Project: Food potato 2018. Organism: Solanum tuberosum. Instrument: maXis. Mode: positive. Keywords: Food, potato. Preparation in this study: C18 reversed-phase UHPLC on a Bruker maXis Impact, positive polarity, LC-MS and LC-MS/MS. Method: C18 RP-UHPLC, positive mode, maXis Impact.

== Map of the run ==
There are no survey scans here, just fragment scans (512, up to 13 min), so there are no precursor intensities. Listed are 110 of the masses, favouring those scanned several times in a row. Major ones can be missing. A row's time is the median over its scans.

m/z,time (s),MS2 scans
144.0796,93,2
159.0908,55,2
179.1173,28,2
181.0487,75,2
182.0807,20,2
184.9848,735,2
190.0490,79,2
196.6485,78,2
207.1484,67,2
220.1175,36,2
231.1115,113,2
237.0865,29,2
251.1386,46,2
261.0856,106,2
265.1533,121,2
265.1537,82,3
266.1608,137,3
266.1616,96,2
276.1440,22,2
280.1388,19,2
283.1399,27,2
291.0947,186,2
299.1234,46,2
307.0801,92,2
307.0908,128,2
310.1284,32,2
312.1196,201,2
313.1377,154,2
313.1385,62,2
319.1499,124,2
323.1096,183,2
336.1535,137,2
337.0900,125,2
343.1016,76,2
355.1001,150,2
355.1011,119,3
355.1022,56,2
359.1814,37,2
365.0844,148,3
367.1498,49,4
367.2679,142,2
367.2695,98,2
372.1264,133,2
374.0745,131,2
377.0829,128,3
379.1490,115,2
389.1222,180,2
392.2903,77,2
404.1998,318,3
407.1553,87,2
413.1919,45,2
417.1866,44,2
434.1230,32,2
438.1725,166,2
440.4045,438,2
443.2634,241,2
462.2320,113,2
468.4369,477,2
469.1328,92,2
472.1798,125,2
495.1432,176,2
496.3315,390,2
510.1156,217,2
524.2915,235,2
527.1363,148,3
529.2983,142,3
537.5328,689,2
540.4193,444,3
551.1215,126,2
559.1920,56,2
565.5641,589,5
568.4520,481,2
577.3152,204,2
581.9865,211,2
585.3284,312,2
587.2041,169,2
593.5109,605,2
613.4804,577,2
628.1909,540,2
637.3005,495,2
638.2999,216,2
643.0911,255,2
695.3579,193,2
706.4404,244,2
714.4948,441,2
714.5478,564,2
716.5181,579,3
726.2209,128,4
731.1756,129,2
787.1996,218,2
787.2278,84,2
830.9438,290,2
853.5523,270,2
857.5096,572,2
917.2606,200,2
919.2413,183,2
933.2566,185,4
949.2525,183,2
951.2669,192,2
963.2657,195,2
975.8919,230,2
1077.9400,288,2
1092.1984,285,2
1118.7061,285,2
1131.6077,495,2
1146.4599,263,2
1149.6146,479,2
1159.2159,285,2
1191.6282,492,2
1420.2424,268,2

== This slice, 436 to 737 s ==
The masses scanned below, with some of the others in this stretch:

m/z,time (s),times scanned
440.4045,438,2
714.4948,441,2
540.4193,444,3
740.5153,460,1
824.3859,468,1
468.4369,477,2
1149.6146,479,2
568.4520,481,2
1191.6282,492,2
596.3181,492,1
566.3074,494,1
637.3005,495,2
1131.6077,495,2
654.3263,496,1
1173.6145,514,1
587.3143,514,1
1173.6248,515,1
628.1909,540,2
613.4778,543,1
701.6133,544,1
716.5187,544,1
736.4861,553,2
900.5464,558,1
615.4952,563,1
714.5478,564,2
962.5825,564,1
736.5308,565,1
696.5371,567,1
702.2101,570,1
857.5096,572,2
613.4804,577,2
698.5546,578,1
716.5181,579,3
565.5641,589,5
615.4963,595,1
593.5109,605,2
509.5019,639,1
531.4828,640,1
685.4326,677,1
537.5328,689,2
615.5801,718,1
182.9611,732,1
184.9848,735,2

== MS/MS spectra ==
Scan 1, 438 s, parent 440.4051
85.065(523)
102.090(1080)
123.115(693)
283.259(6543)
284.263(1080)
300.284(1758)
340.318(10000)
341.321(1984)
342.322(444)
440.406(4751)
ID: Likely formula C27H53NO3 ([M+H]+, ion C27H54NO3+).
Annotated peaks: 440.406: C27H54NO3+ precursor | 340.318: C21H42NO2+ | 283.259: C18H35O2+ | 123.115: C9H15+ | 102.090: C5H12NO+ | 85.065: C5H9O+
Possible structures for C27H53NO3 [M+H]+ (probability): CCCCCCCCCCCCCCCC(=O)OCCN1C(C)(C)CC(O)CC1(C)C (in silico) (20%) | something else (80%)

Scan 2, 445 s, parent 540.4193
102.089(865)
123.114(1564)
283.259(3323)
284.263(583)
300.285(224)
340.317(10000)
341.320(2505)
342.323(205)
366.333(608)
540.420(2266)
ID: Likely formula C31H57NO6 ([M+H]+, ion C31H58NO6+).
Annotated peaks: 540.420: C31H58NO6+ precursor | 366.333: C23H44NO2+ | 340.317: C21H42NO2+ | 283.259: C18H35O2+ | 123.114: C9H15+ | 102.089: C5H12NO+
Possible structures for C31H57NO6 [M+H]+ (probability): CCCCCCCCCCCCCCCC(=O)OCCN1C(C)(C)CC(OC(=O)CCC(=O)O)CC1(C)C (in silico) (23%) | something else (77%)

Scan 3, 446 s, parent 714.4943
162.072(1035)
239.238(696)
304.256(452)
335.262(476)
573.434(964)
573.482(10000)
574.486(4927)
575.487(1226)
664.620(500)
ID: Ion formula C39H73NO8P+; adduct and structure open.
Annotated peaks: 573.482: C37H65O4+

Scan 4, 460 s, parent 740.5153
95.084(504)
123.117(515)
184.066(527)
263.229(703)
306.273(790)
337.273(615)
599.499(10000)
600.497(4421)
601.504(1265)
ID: Fragments are those of a phosphatidylethanolamine. Mass fits PE 36:4, C41H74NO8P, as [M+H]+. Sum composition; the individual chains are not resolved.
Annotated peaks: 600.497: C38H66NO4+ | 599.499: C39H67O4+ | 337.273: C21H37O3+ | 123.117: C9H15+ | 95.084: C7H11+

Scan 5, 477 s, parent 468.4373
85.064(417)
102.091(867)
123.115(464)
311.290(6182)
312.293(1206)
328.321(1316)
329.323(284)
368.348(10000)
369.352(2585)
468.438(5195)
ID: Tentatively CCCCCCCCCCCCCCCCCC(=O)OCCN1C(C)(C)CC(O)CC1(C)C or a related isomer (C29H57NO3, [M+H]+).
Annotated peaks: 468.438: C29H58NO3+ precursor | 368.348: C23H46NO2+ | 328.321: C20H42NO2+ | 311.290: C20H39O2+ | 123.115: C9H15+ | 102.091: C5H12NO+ | 85.064: C5H9O+

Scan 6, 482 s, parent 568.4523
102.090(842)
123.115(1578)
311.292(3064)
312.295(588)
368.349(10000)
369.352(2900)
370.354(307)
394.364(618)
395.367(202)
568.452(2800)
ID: Likely formula C33H61NO6 ([M+H]+, ion C33H62NO6+).
Annotated peaks: 568.452: C33H62NO6+ precursor | 394.364: C25H48NO2+ | 368.349: C23H46NO2+ | 311.292: C20H39O2+ | 123.115: C9H15+ | 102.090: C5H12NO+
Possible structures for C33H61NO6 [M+H]+ (probability): CCCCCCCCCCCCCCCCCC(=O)OCCN1C(C)(C)CC(OC(=O)CCC(=O)O)CC1(C)C (in silico) (21%) | something else (79%)

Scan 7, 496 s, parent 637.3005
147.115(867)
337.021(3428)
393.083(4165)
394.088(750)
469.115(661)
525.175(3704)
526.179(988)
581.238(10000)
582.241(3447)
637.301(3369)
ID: Tentative composition C33H51O8P2+.
Annotated peaks: 637.301: C33H51O8P2+ precursor | 581.238: C29H43O8P2+ | 525.175: C25H35O8P2+ | 469.115: C21H27O8P2+ | 393.083: C15H23O8P2+ | 147.115: C11H15+

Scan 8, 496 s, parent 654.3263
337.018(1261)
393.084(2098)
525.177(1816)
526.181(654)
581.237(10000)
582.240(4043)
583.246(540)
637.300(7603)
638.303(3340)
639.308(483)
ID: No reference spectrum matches. Tentative formulas, best first: C36H48NO10+, score 0.22. Neutral losses: NH3 to 637.300.

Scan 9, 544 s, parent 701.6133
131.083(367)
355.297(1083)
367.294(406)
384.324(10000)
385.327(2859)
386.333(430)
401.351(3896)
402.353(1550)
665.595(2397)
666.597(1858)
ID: Tentative composition C44H81N2O4+.
Annotated peaks: 665.595: C44H77N2O2+ | 401.351: C26H45N2O+ | 384.324: C26H42NO+ | 355.297: C25H39O+
Possible structures for C44H80N2O4 [M+H]+ (probability): CCCCCCC(O)CCCCCCCCCCC(=O)NCc1cccc(CNC(=O)CCCCCCCCCCC(O)CCCCCC)c1 (28%) | CCCCCCC(O)CCCCCCCCCCC(=O)NCc1ccc(CNC(=O)CCCCCCCCCCC(O)CCCCCC)cc1 (17%) | CCCCCCCC(O)CCCCCCCCCC(=O)NCc1cccc(CNC(=O)CCCCCCCCCC(O)CCCCCCC)c1 (3%) | something else (52%)

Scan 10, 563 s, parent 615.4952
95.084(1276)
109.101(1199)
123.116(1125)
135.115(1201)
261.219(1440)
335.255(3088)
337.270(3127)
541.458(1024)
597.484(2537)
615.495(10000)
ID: Tentative composition C39H67O5+.
Annotated peaks: 615.495: C39H67O5+ precursor | 597.484: C39H65O4+ | 541.458: C36H61O3+ | 337.270: C21H37O3+ | 335.255: C21H35O3+ | 261.219: C18H29O+ | 135.115: C10H15+ | 123.116: C9H15+ | 109.101: C8H13+ | 95.084: C7H11+

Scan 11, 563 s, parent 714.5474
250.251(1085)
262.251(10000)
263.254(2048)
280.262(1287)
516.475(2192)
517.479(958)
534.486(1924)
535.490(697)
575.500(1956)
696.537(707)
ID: Tentatively the lipid HexCer 34:2;O3 (C40H75NO9, [M+H]+).
Annotated peaks: 696.537: C40H74NO8+ | 575.500: C37H67O4+ | 534.486: C34H64NO3+ | 516.475: C34H62NO2+ | 280.262: C18H34NO+ | 262.251: C18H32N+ | 250.251: C17H32N+

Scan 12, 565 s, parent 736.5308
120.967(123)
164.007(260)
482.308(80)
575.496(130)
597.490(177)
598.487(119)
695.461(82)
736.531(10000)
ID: Appears at about the same time as scan 11, and the two masses fit one molecule, C40H75NO9, as [M+H]+ there and [M+Na]+ here. Tentatively the lipid HexCer 34:2;O3 (C40H75NO9, [M+Na]+). Another ion of the same compound would help confirm this.

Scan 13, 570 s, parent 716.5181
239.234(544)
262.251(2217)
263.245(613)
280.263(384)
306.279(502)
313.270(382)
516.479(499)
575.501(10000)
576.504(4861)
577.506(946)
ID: Level 3: PE 34:2 | C39H74NO8P | [M+H]+. Sum composition; the individual chains are not resolved.
Annotated peaks: 575.501: C37H67O4+ | 306.279: C20H36NO+ | 262.251: C18H32N+ | 239.234: C16H31O+

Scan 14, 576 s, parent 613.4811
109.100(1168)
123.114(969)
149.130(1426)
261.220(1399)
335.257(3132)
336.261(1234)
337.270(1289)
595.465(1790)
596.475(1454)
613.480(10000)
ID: Likely formula C39H64O5 ([M+H]+, ion C39H65O5+).
Annotated peaks: 613.480: C39H65O5+ precursor | 595.465: C39H63O4+ | 337.270: C21H37O3+ | 335.257: C21H35O3+ | 261.220: C18H29O+ | 149.130: C11H17+ | 109.100: C8H13+

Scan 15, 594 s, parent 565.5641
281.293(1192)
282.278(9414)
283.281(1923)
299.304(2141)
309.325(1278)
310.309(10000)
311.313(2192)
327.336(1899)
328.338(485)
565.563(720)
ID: Likely N-[2-(hexadecanoylamino)ethyl]octadecanamide, CCCCCCCCCCCCCCCCCC(=O)NCCNC(=O)CCCCCCCCCCCCCCC or a close isomer (C36H72N2O2, [M+H]+).
Annotated peaks: 565.563: C36H73N2O2+ precursor | 327.336: C20H43N2O+ | 310.309: C20H40NO+ | 309.325: C20H41N2+ | 299.304: C18H39N2O+ | 282.278: C18H36NO+ | 281.293: C18H37N2+

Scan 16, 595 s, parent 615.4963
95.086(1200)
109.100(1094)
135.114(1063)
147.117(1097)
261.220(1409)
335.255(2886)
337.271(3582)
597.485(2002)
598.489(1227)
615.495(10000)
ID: Tentative composition C39H67O5+.
Annotated peaks: 615.495: C39H67O5+ precursor | 597.485: C39H65O4+ | 337.271: C21H37O3+ | 335.255: C21H35O3+ | 261.220: C18H29O+ | 147.117: C11H15+ | 109.100: C8H13+ | 95.086: C7H11+

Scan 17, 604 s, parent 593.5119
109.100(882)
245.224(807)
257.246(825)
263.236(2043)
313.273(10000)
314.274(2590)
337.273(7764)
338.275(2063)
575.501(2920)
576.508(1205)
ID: Tentative composition C37H69O5+.
Annotated peaks: 575.501: C37H67O4+ | 337.273: C21H37O3+ | 313.273: C19H37O3+ | 263.236: C18H31O+ | 257.246: C16H33O2+ | 245.224: C18H29+ | 109.100: C8H13+

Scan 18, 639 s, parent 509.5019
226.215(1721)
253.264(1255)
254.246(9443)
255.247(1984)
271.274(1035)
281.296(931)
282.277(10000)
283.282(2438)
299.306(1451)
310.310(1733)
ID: Tentatively N-[2-(tetradecanoylamino)ethyl]hexadecanamide, CCCCCCCCCCCCCCCC(=O)NCCNC(=O)CCCCCCCCCCCCC or a related isomer (C32H64N2O2, [M+H]+).
Annotated peaks: 310.310: C20H40NO+ | 299.306: C18H39N2O+ | 282.277: C18H36NO+ | 271.274: C16H35N2O+ | 254.246: C16H32NO+ | 253.264: C16H33N2+ | 226.215: C14H28NO+

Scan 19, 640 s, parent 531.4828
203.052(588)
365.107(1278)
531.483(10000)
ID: Elutes with scan 18, and together they fit one molecule, C32H64N2O2, as [M+H]+ there and [M+Na]+ here. That would make the ion C32H64N2NaO2+.

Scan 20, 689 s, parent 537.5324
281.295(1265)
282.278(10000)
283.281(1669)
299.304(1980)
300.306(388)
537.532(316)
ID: Tentatively N-[2-(hexadecanoylamino)ethyl]hexadecanamide, CCCCCCCCCCCCCCCC(=O)NCCNC(=O)CCCCCCCCCCCCCCC or a related isomer (C34H68N2O2, [M+H]+).
Annotated peaks: 537.532: C34H69N2O2+ precursor | 299.304: C18H39N2O+ | 282.278: C18H36NO+ | 281.295: C18H37N2+

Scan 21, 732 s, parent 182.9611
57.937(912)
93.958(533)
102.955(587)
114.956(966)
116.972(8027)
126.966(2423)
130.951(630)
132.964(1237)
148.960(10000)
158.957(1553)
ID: Reads as inorganic or metal-containing ion.

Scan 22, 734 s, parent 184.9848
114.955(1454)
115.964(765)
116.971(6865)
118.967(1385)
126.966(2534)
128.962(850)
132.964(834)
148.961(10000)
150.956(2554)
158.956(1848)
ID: Reads as inorganic or metal-containing ion.

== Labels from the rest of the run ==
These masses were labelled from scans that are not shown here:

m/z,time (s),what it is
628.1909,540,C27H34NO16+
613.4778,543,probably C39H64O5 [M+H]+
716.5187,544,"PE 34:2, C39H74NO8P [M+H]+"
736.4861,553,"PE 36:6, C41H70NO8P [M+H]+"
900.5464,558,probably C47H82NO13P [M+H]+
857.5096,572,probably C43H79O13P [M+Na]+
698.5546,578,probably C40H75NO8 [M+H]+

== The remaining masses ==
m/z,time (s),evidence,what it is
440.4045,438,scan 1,probably C27H53NO3 [M+H]+
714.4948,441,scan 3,C39H73NO8P+
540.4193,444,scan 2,probably C31H57NO6 [M+H]+
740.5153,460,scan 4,"PE 36:4, C41H74NO8P [M+H]+"
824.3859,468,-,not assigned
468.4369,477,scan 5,"tentatively CCCCCCCCCCCCCCCCCC(=O)OCCN1C(C)(C)CC(O)CC1(C)C or an isomer, C29H57NO3 [M+H]+, usually a lab contaminant"
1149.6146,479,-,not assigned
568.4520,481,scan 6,probably C33H61NO6 [M+H]+
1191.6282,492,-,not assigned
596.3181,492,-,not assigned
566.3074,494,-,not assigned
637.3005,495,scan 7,tentatively C33H51O8P2+
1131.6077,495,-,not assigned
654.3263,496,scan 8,not assigned
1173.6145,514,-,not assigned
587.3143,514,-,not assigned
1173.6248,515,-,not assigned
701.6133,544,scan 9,tentatively C44H81N2O4+
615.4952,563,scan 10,tentatively C39H67O5+
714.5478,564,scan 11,"tentatively HexCer 34:2;O3, C40H75NO9 [M+H]+"
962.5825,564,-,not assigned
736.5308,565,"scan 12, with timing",probably [M+Na]+ of the molecule that gives 714.5478 (tentatively HexCer 34:2;O3)
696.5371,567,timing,probably [M+H-H2O]+ of the molecule that gives 714.5478 (tentatively HexCer 34:2;O3)
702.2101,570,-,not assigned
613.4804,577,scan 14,probably C39H64O5 [M+H]+
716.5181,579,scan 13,"PE 34:2, C39H74NO8P [M+H]+"
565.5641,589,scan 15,"likely N-[2-(hexadecanoylamino)ethyl]octadecanamide or an isomer, C36H72N2O2 [M+H]+, usually a lab contaminant"
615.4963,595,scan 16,tentatively C39H67O5+
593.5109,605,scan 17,tentatively C37H69O5+
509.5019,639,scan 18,"tentatively N-[2-(tetradecanoylamino)ethyl]hexadecanamide or an isomer, C32H64N2O2 [M+H]+, usually a lab contaminant"
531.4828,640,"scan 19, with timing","probably [M+Na]+ of the molecule that gives 509.5019 (C32H64N2O2), usually a lab contaminant"
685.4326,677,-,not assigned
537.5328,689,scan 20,"tentatively N-[2-(hexadecanoylamino)ethyl]hexadecanamide or an isomer, C34H68N2O2 [M+H]+, usually a lab contaminant"
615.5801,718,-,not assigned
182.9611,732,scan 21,probably an inorganic or metal-containing ion
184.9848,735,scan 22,probably an inorganic or metal-containing ion

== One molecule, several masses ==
- At 564 s, 3 masses probably come from one molecule, tentatively HexCer 34:2;O3 (C40H75NO9): 714.5478 [M+H]+, 736.5308 [M+Na]+ and 696.5371 [M+H-H2O]+.
- At 639 s, 2 masses probably come from one molecule, tentatively N-[2-(tetradecanoylamino)ethyl]hexadecanamide or an isomer (C32H64N2O2), usually a lab contaminant: 509.5019 [M+H]+ and 531.4828 [M+Na]+.